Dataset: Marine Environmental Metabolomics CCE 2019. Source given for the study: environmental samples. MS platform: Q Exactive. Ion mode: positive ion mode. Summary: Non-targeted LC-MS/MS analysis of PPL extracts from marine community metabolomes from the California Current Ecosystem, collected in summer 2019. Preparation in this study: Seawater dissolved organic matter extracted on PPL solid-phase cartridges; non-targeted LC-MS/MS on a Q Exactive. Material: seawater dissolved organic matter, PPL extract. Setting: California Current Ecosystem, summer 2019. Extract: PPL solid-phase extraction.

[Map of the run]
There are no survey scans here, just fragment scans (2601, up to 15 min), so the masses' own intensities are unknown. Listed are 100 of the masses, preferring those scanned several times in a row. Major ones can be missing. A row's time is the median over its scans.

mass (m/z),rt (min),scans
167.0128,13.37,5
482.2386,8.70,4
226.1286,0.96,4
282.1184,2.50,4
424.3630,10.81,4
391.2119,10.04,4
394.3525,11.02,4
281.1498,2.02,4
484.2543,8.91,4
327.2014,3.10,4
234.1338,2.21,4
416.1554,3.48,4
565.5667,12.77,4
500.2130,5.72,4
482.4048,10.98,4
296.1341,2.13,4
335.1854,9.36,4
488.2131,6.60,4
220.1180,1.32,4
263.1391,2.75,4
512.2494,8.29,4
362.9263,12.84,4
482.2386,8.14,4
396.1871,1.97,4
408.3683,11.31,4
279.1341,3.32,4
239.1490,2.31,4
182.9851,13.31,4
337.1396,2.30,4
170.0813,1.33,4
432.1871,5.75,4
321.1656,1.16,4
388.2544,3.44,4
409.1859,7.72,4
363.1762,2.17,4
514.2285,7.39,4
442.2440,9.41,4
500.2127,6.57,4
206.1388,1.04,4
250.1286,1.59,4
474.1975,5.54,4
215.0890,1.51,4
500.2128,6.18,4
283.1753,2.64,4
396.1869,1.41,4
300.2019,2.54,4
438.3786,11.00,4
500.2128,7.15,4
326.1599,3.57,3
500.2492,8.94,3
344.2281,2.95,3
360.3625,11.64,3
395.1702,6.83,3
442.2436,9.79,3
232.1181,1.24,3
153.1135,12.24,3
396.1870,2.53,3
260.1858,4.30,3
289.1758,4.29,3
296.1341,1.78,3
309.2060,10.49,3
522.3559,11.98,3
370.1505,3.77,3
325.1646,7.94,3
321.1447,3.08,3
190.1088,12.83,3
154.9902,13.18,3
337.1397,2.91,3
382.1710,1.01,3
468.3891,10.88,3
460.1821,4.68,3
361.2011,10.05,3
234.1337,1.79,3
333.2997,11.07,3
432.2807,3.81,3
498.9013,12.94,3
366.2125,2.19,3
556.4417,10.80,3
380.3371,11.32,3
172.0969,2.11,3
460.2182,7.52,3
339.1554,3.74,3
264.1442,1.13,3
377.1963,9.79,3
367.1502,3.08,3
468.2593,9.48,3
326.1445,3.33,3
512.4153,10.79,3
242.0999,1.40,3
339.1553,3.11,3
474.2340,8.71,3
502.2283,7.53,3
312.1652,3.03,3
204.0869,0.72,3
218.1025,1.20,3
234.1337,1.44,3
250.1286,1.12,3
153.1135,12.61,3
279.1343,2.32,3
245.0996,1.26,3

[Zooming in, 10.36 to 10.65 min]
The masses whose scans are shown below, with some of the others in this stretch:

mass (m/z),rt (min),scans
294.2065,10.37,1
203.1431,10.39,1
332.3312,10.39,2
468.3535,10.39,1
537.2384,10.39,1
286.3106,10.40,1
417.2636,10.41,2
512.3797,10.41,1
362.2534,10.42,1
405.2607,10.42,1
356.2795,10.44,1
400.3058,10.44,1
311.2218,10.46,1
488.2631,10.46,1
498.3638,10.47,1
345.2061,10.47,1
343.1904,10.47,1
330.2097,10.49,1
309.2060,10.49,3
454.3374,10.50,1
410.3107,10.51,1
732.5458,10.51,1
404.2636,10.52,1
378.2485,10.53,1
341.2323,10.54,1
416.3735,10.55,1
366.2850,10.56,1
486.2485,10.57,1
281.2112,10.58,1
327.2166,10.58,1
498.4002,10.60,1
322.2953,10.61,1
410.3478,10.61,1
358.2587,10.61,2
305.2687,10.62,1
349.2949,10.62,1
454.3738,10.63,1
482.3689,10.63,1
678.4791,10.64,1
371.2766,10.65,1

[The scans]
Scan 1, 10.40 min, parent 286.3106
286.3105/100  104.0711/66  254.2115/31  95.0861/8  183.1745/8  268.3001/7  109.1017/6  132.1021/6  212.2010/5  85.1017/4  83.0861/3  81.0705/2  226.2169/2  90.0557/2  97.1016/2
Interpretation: Composition C18H40NO+; not identified further. This scan alone may not settle the call.

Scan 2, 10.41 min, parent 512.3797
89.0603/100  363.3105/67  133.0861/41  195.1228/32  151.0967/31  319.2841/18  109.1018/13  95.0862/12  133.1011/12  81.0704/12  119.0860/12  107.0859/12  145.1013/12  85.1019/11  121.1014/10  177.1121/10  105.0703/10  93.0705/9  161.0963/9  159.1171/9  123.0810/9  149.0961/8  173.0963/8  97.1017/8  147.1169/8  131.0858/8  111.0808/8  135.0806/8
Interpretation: Tentative composition C25H54NO9+.
Peaks:
  81.0704 C6H9+
  85.1019 C6H13+
  89.0603 C4H9O2+
  93.0705 C7H9+
  95.0862 C7H11+
  97.1017 C7H13+
  105.0703 C8H9+
  107.0859 C8H11+
  109.1018 C8H13+
  111.0808 C7H11O+
  119.0860 C9H11+
  121.1014 C9H13+
  123.0810 C8H11O+
  131.0858 C10H11+
  133.0861 C6H13O3+
  133.1011 C10H13+
  135.0806 C9H11O+
  145.1013 C11H13+
  147.1169 C11H15+
  149.0961 C10H13O+
  151.0967 C6H15O4+
  159.1171 C12H15+
  161.0963 C11H13O+
  173.0963 C12H13O+
  177.1121 C8H17O4+
  195.1228 C8H19O5+
  319.2841 C18H39O4+
  363.3105 C20H43O5+

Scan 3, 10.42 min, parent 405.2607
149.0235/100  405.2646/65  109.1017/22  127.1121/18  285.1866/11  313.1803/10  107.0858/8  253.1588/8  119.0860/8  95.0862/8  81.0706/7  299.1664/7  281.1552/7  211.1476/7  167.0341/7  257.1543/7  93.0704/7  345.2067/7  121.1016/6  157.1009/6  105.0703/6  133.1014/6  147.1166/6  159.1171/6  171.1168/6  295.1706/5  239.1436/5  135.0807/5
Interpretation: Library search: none. Formula: undetermined. Fragments with one fitting formula: 171.1168 C13H15+, 159.1171 C12H15+, 157.1009 C12H13+, 147.1166 C11H15+, 135.0807 C9H11O+, 133.1014 C10H13+, 127.1121 C8H15O+, 121.1016 C9H13+, 119.0860 C9H11+, 109.1017 C8H13+, 107.0858 C8H11+, 105.0703 C8H9+, 95.0862 C7H11+, 93.0704 C7H9+, 81.0706 C6H9+.

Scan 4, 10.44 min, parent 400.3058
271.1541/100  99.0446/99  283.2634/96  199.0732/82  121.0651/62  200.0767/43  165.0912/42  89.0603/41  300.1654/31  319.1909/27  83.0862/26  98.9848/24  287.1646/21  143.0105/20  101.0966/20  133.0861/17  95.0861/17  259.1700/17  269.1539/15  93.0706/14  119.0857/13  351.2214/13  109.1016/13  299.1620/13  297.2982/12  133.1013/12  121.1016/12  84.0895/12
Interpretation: [M+NH4]+ of C22H38O5; a weak lead is Triton X-45(n=4), CC(C)(C)CC(C)(C)c1ccc(OCCOCCOCCOCCO)cc1 or something close to it.
Peaks:
  83.0862 C6H11+
  93.0706 C7H9+
  95.0861 C7H11+
  99.0446 C5H7O2+
  101.0966 C6H13O+
  109.1016 C8H13+
  119.0857 C9H11+
  121.0651 C8H9O+
  121.1016 C9H13+
  133.1013 C10H13+
  165.0912 C10H13O2+
  271.1541 C14H23O5+
  283.2634 C18H35O2+
Chance of each structure for C22H38O5 [M+NH4]+:
  Triton X-45(n=4), CC(C)(C)CC(C)(C)c1ccc(OCCOCCOCCOCCO)cc1, p=0.33
  none of these, p=0.67

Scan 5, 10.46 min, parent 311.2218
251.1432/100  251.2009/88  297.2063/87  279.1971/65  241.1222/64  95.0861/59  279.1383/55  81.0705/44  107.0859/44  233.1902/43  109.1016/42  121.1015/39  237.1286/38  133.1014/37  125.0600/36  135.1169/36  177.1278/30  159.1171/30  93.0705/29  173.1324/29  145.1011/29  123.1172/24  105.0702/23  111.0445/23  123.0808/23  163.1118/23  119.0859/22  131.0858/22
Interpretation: Composition C18H31O4+; not identified further.
Peaks:
  81.0705 C6H9+
  93.0705 C7H9+
  95.0861 C7H11+
  105.0702 C8H9+
  107.0859 C8H11+
  109.1016 C8H13+
  111.0445 C6H7O2+
  119.0859 C9H11+
  121.1015 C9H13+
  123.0808 C8H11O+
  123.1172 C9H15+
  125.0600 C7H9O2+
  131.0858 C10H11+
  133.1014 C10H13+
  135.1169 C10H15+
  145.1011 C11H13+
  159.1171 C12H15+
  163.1118 C11H15O+
  177.1278 C12H17O+
  233.1902 C16H25O+ loss of C2H6O3
  251.2009 C16H27O2+ loss of C2H4O2
  297.2063 C17H29O4+ loss of CH2

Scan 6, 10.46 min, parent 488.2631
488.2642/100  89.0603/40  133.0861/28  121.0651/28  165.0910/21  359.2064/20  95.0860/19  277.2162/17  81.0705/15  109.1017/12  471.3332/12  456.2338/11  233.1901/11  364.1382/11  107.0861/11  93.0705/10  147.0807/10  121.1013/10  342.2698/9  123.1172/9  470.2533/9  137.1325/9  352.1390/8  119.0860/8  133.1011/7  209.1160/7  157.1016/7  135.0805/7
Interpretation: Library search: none. Tentative formulas, best first: C27H38NO7+, score 0.61; C25H39NNaO7+, score 0.15. Under C27H38NO7+: assigned product ions: 470.2533 C27H36NO6+, 359.2064 C18H31O7+, 352.1390 C17H22NO7+, 277.2162 C18H29O2+, 233.1901 C16H25O+, 165.0910 C10H13O2+, 157.1016 C12H13+, 147.0807 C10H11O+, 137.1325 C10H17+, 135.0805 C9H11O+, 133.1011 C10H13+, 123.1172 C9H15+, 121.1013 C9H13+, 121.0651 C8H9O+, 119.0860 C9H11+, 109.1017 C8H13+, 107.0861 C8H11+, 95.0860 C7H11+, 93.0705 C7H9+, 81.0705 C6H9+. Neutral losses: H2O to 470.2533.

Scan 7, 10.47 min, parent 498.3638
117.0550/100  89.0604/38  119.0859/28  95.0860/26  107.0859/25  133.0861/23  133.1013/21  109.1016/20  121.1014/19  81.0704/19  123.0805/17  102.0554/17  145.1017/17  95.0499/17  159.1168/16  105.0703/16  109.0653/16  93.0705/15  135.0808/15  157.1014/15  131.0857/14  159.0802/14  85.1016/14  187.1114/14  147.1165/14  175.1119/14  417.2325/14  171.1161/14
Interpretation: Tentative composition C24H52NO9+. This spectrum alone may not be enough to confirm it.
Peaks:
  81.0704 C6H9+
  85.1016 C6H13+
  89.0604 C4H9O2+
  93.0705 C7H9+
  95.0499 C6H7O+
  95.0860 C7H11+
  105.0703 C8H9+
  107.0859 C8H11+
  109.0653 C7H9O+
  109.1016 C8H13+
  117.0550 C5H9O3+
  119.0859 C9H11+
  121.1014 C9H13+
  123.0805 C8H11O+
  131.0857 C10H11+
  133.0861 C6H13O3+
  133.1013 C10H13+
  135.0808 C9H11O+
  145.1017 C11H13+
  147.1165 C11H15+
  157.1014 C12H13+
  159.0802 C11H11O+
  159.1168 C12H15+
  175.1119 C12H15O+
  187.1114 C13H15O+

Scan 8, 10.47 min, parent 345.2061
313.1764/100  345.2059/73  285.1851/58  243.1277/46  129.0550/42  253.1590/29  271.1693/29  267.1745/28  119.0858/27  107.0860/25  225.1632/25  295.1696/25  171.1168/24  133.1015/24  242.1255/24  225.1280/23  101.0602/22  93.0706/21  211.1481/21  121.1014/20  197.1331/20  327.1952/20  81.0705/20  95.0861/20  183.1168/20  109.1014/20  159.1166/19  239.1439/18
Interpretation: Composition C21H29O4+; not identified further.
Peaks:
  81.0705 C6H9+
  93.0706 C7H9+
  95.0861 C7H11+
  101.0602 C5H9O2+
  107.0860 C8H11+
  109.1014 C8H13+
  119.0858 C9H11+
  121.1014 C9H13+
  129.0550 C6H9O3+
  133.1015 C10H13+
  159.1166 C12H15+
  171.1168 C13H15+
  183.1168 C14H15+
  197.1331 C15H17+
  211.1481 C16H19+
  225.1280 C16H17O+
  225.1632 C17H21+
  239.1439 C17H19O+
  253.1590 C18H21O+ loss of C3H8O3
  267.1745 C19H23O+ loss of C2H6O3
  271.1693 C18H23O2+ loss of C3H6O2
  285.1851 C19H25O2+ loss of C2H4O2
  295.1696 C20H23O2+
  327.1952 C21H27O3+ loss of H2O
  345.2059 C21H29O4+ precursor

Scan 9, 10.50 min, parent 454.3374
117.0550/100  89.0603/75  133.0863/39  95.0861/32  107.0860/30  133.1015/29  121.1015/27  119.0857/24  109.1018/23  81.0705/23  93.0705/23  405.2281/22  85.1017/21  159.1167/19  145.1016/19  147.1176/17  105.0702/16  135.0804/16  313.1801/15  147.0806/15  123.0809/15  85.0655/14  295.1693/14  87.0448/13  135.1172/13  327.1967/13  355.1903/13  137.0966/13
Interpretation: Tentative composition C22H48NO8+. This spectrum alone may not be enough to confirm it.
Peaks:
  81.0705 C6H9+
  85.0655 C5H9O+
  85.1017 C6H13+
  87.0448 C4H7O2+
  89.0603 C4H9O2+
  93.0705 C7H9+
  95.0861 C7H11+
  105.0702 C8H9+
  107.0860 C8H11+
  109.1018 C8H13+
  117.0550 C5H9O3+
  119.0857 C9H11+
  121.1015 C9H13+
  123.0809 C8H11O+
  133.0863 C6H13O3+
  133.1015 C10H13+
  135.0804 C9H11O+
  135.1172 C10H15+
  137.0966 C9H13O+
  145.1016 C11H13+
  147.0806 C10H11O+
  147.1176 C11H15+
  159.1167 C12H15+

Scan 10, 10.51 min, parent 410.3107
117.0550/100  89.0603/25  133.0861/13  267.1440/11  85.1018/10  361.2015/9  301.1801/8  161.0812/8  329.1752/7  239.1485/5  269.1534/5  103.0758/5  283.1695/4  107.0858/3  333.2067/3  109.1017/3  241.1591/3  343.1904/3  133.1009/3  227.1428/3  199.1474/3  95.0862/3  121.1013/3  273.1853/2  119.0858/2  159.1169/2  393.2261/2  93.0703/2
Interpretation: Ion C20H44NO7+, likely [M+NH4]+ of C20H40O7; structure open.
Peaks:
  85.1018 C6H13+
  89.0603 C4H9O2+
  103.0758 C5H11O2+
  117.0550 C5H9O3+
  133.0861 C6H13O3+
  161.0812 C7H13O4+
  239.1485 C10H23O6+
  267.1440 C11H23O7+

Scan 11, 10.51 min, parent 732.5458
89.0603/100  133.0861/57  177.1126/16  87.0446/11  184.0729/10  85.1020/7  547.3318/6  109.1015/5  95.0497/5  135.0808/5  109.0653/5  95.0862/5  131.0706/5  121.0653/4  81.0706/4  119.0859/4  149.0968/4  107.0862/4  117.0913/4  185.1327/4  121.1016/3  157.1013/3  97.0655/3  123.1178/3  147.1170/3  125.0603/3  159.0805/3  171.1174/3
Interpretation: [M+NH4]+ of C36H74O13; a weak lead is CCCCCCCCCCCCOCCOCCOCCOCCOCCOCCOCCOCCOCCOCCOCCOCCO or something close to it. Class: Organooxygen compounds.
Peaks:
  81.0706 C6H9+
  85.1020 C6H13+
  87.0446 C4H7O2+
  89.0603 C4H9O2+
  95.0497 C6H7O+
  95.0862 C7H11+
  107.0862 C8H11+
  109.0653 C7H9O+
  109.1015 C8H13+
  119.0859 C9H11+
  121.0653 C8H9O+
  131.0706 C6H11O3+
  133.0861 C6H13O3+
  135.0808 C9H11O+
  149.0968 C10H13O+
  177.1126 C8H17O4+
  547.3318 C24H51O13+

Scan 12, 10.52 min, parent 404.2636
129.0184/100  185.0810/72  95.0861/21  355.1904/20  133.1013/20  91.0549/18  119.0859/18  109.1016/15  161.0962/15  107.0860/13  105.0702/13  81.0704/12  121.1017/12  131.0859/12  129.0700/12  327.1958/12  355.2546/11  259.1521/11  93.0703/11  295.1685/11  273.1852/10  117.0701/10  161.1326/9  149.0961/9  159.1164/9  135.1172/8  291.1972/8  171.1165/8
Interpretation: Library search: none. Formula: undetermined. Fragments with one fitting formula: 161.1326 C12H17+, 149.0961 C10H13O+, 135.1172 C10H15+, 133.1013 C10H13+, 131.0859 C10H11+, 129.0700 C10H9+, 129.0184 C5H5O4+, 121.1017 C9H13+, 119.0859 C9H11+, 117.0701 C9H9+, 109.1016 C8H13+, 107.0860 C8H11+, 105.0702 C8H9+, 95.0861 C7H11+, 93.0703 C7H9+, 91.0549 C7H7+, 81.0704 C6H9+. Commonly read as 91.0549 (benzyl or tropylium), though other structures fit.

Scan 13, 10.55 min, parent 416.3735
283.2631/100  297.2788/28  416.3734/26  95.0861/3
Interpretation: Composition C24H50NO4+; not identified further.
Peaks:
  283.2631 C18H35O2+
  297.2788 C19H37O2+
  416.3734 C24H50NO4+ precursor

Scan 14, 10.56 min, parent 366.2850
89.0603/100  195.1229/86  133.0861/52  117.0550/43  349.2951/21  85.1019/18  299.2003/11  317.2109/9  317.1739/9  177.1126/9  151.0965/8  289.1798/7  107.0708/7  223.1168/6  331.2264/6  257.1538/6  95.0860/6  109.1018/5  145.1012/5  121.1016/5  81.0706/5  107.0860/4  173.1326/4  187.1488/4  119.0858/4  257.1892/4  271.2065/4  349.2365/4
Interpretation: Ion C18H40NO6+, likely [M+NH4]+ of C18H36O6; structure open.
Peaks:
  81.0706 C6H9+
  85.1019 C6H13+
  89.0603 C4H9O2+
  95.0860 C7H11+
  107.0708 C4H11O3+
  107.0860 C8H11+
  109.1018 C8H13+
  117.0550 C5H9O3+
  119.0858 C9H11+
  121.1016 C9H13+
  133.0861 C6H13O3+
  145.1012 C11H13+
  151.0965 C6H15O4+
  173.1326 C13H17+
  177.1126 C8H17O4+
  187.1488 C14H19+
  195.1229 C8H19O5+

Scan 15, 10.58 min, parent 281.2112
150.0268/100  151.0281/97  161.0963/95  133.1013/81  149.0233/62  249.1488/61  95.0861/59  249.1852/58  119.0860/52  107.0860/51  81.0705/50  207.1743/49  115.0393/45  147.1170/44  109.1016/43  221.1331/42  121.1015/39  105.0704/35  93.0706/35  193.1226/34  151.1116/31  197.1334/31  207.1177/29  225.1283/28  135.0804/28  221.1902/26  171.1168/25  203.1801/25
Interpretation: Tentative composition C17H29O3+.
Peaks:
  81.0705 C6H9+
  93.0706 C7H9+
  95.0861 C7H11+
  105.0704 C8H9+
  107.0860 C8H11+
  109.1016 C8H13+
  115.0393 C5H7O3+
  119.0860 C9H11+
  121.1015 C9H13+
  133.1013 C10H13+
  135.0804 C9H11O+
  147.1170 C11H15+
  151.1116 C10H15O+
  193.1226 C12H17O2+ loss of C5H12O
  197.1334 C15H17+
  203.1801 C15H23+ loss of C2H6O3
  207.1743 C14H23O+ loss of C3H6O2
  221.1902 C15H25O+ loss of C2H4O2
  249.1852 C16H25O2+ loss of CH4O

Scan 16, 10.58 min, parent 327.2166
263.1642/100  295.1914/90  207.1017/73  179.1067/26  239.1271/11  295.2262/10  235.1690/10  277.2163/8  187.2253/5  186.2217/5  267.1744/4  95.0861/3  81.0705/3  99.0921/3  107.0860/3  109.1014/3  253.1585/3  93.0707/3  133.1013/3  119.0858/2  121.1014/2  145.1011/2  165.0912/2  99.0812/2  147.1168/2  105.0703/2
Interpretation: Tentative composition C18H31O5+.
Peaks:
  179.1067 C11H15O2+
  235.1690 C15H23O2+ loss of C3H8O3
  263.1642 C16H23O3+
  295.1914 C17H27O4+ loss of CH4O

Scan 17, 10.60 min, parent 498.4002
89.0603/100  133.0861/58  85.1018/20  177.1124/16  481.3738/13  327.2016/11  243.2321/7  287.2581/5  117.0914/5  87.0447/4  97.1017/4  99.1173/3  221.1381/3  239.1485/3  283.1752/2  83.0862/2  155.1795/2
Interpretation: [M+NH4]+ of C25H52O8; a weak lead is CCCCCCCCCCCOCCOCCOCCOCCOCCOCCOCCO or something close to it. Class: Organooxygen compounds.
Peaks:
  85.1018 C6H13+
  87.0447 C4H7O2+
  89.0603 C4H9O2+
  97.1017 C7H13+
  117.0914 C6H13O2+
  133.0861 C6H13O3+
  177.1124 C8H17O4+
  243.2321 C15H31O2+
  327.2016 C14H31O8+
  481.3738 C25H53O8+ loss of NH3

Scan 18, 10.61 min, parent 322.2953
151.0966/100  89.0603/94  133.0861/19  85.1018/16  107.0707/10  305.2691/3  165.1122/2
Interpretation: [M+NH4]+ of C17H36O4; a weak lead is 2-[2-(2-undecoxyethoxy)ethoxy]ethanol, CCCCCCCCCCCOCCOCCOCCO or something close to it. Class: Organooxygen compounds.
Peaks:
  85.1018 C6H13+
  107.0707 C4H11O3+
  151.0966 C6H15O4+

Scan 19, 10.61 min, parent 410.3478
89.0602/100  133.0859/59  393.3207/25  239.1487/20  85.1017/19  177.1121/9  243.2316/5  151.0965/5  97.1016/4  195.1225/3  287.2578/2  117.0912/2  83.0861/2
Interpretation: [M+NH4]+ of C21H44O6; a weak lead is 2-[2-[2-[2-(2-undecoxyethoxy)ethoxy]ethoxy]ethoxy]ethanol, CCCCCCCCCCCOCCOCCOCCOCCOCCO or something close to it. Class: Organooxygen compounds.
Peaks:
  85.1017 C6H13+
  97.1016 C7H13+
  151.0965 C6H15O4+
  239.1487 C10H23O6+
  393.3207 C21H45O6+ loss of NH3

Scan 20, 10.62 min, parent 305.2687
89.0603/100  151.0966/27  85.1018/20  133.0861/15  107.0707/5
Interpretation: Elutes with scan 18, and the two masses fit one molecule, C17H36O4, as [M+NH4]+ there and [M+H]+ here. [M+H]+ of C17H36O4; probably 2-[2-(2-undecoxyethoxy)ethoxy]ethanol, CCCCCCCCCCCOCCOCCOCCO or a near isomer. Class: Organooxygen compounds.
Peaks:
  85.1018 C6H13+
  107.0707 C4H11O3+
  151.0966 C6H15O4+

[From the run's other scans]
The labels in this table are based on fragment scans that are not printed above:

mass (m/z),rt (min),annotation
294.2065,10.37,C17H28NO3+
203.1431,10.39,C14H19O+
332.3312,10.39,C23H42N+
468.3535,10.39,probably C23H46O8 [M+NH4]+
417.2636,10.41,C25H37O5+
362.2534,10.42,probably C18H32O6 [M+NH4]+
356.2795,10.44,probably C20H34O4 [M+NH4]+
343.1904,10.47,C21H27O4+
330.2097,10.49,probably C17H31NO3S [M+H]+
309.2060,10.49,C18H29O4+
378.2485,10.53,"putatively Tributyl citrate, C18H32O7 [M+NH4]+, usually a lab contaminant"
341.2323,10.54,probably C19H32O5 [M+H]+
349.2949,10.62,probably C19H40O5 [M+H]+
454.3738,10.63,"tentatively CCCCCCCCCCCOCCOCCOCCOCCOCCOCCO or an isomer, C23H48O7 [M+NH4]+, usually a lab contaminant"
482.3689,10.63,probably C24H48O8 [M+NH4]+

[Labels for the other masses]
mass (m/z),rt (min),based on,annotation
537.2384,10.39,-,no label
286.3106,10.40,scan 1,probably C18H40NO+
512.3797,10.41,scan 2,tentatively C25H54NO9+
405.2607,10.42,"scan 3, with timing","probably [M+Na]+ of the molecule that gives 400.3058 (tentatively Triton X-45(n=4) or an isomer), usually a lab contaminant"
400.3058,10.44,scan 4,"tentatively Triton X-45(n=4) or an isomer, C22H38O5 [M+NH4]+, usually a lab contaminant"
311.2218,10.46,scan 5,C18H31O4+
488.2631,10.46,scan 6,no label
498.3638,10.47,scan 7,tentatively C24H52NO9+
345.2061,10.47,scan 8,C21H29O4+
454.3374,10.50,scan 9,tentatively C22H48NO8+
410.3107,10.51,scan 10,probably C20H40O7 [M+NH4]+
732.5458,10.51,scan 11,"tentatively CCCCCCCCCCCCOCCOCCOCCOCCOCCOCCOCCOCCOCCOCCOCCOCCO or an isomer, C36H74O13 [M+NH4]+, usually a lab contaminant"
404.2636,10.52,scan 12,no label
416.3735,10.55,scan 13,C24H50NO4+
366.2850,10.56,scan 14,probably C18H36O6 [M+NH4]+
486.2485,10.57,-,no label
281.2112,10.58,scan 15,tentatively C17H29O3+
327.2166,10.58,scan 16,tentatively C18H31O5+
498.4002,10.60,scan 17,"tentatively CCCCCCCCCCCOCCOCCOCCOCCOCCOCCOCCO or an isomer, C25H52O8 [M+NH4]+, usually a lab contaminant"
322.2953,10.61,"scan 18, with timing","probably [M+NH4]+ of the molecule that gives 305.2687 (likely 2-[2-(2-undecoxyethoxy)ethoxy]ethanol or an isomer), usually a lab contaminant"
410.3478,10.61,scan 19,"tentatively 2-[2-[2-[2-(2-undecoxyethoxy)ethoxy]ethoxy]ethoxy]ethanol or an isomer, C21H44O6 [M+NH4]+, usually a lab contaminant"
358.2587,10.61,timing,probably [M+NH4]+ of the molecule that gives 341.2323 (C19H32O5)
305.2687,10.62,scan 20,"likely 2-[2-(2-undecoxyethoxy)ethoxy]ethanol or an isomer, C17H36O4 [M+H]+, usually a lab contaminant"
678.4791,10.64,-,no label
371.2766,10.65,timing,probably [M+Na]+ of the molecule that gives 349.2949 (C19H40O5)

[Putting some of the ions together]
- At 10.44 min, 2 masses probably come from one molecule, tentatively Triton X-45(n=4) or an isomer (C22H38O5), usually a lab contaminant: 400.3058 [M+NH4]+ and 405.2607 [M+Na]+.
- At 10.54 min, 2 masses probably come from one molecule, C19H32O5: 341.2323 [M+H]+ and 358.2587 [M+NH4]+.
- At 10.62 min, 2 masses probably come from one molecule, likely 2-[2-(2-undecoxyethoxy)ethoxy]ethanol or an isomer (C17H36O4), usually a lab contaminant: 305.2687 [M+H]+ and 322.2953 [M+NH4]+.
- At 10.62 min, 2 masses probably come from one molecule, C19H40O5: 349.2949 [M+H]+ and 371.2766 [M+Na]+.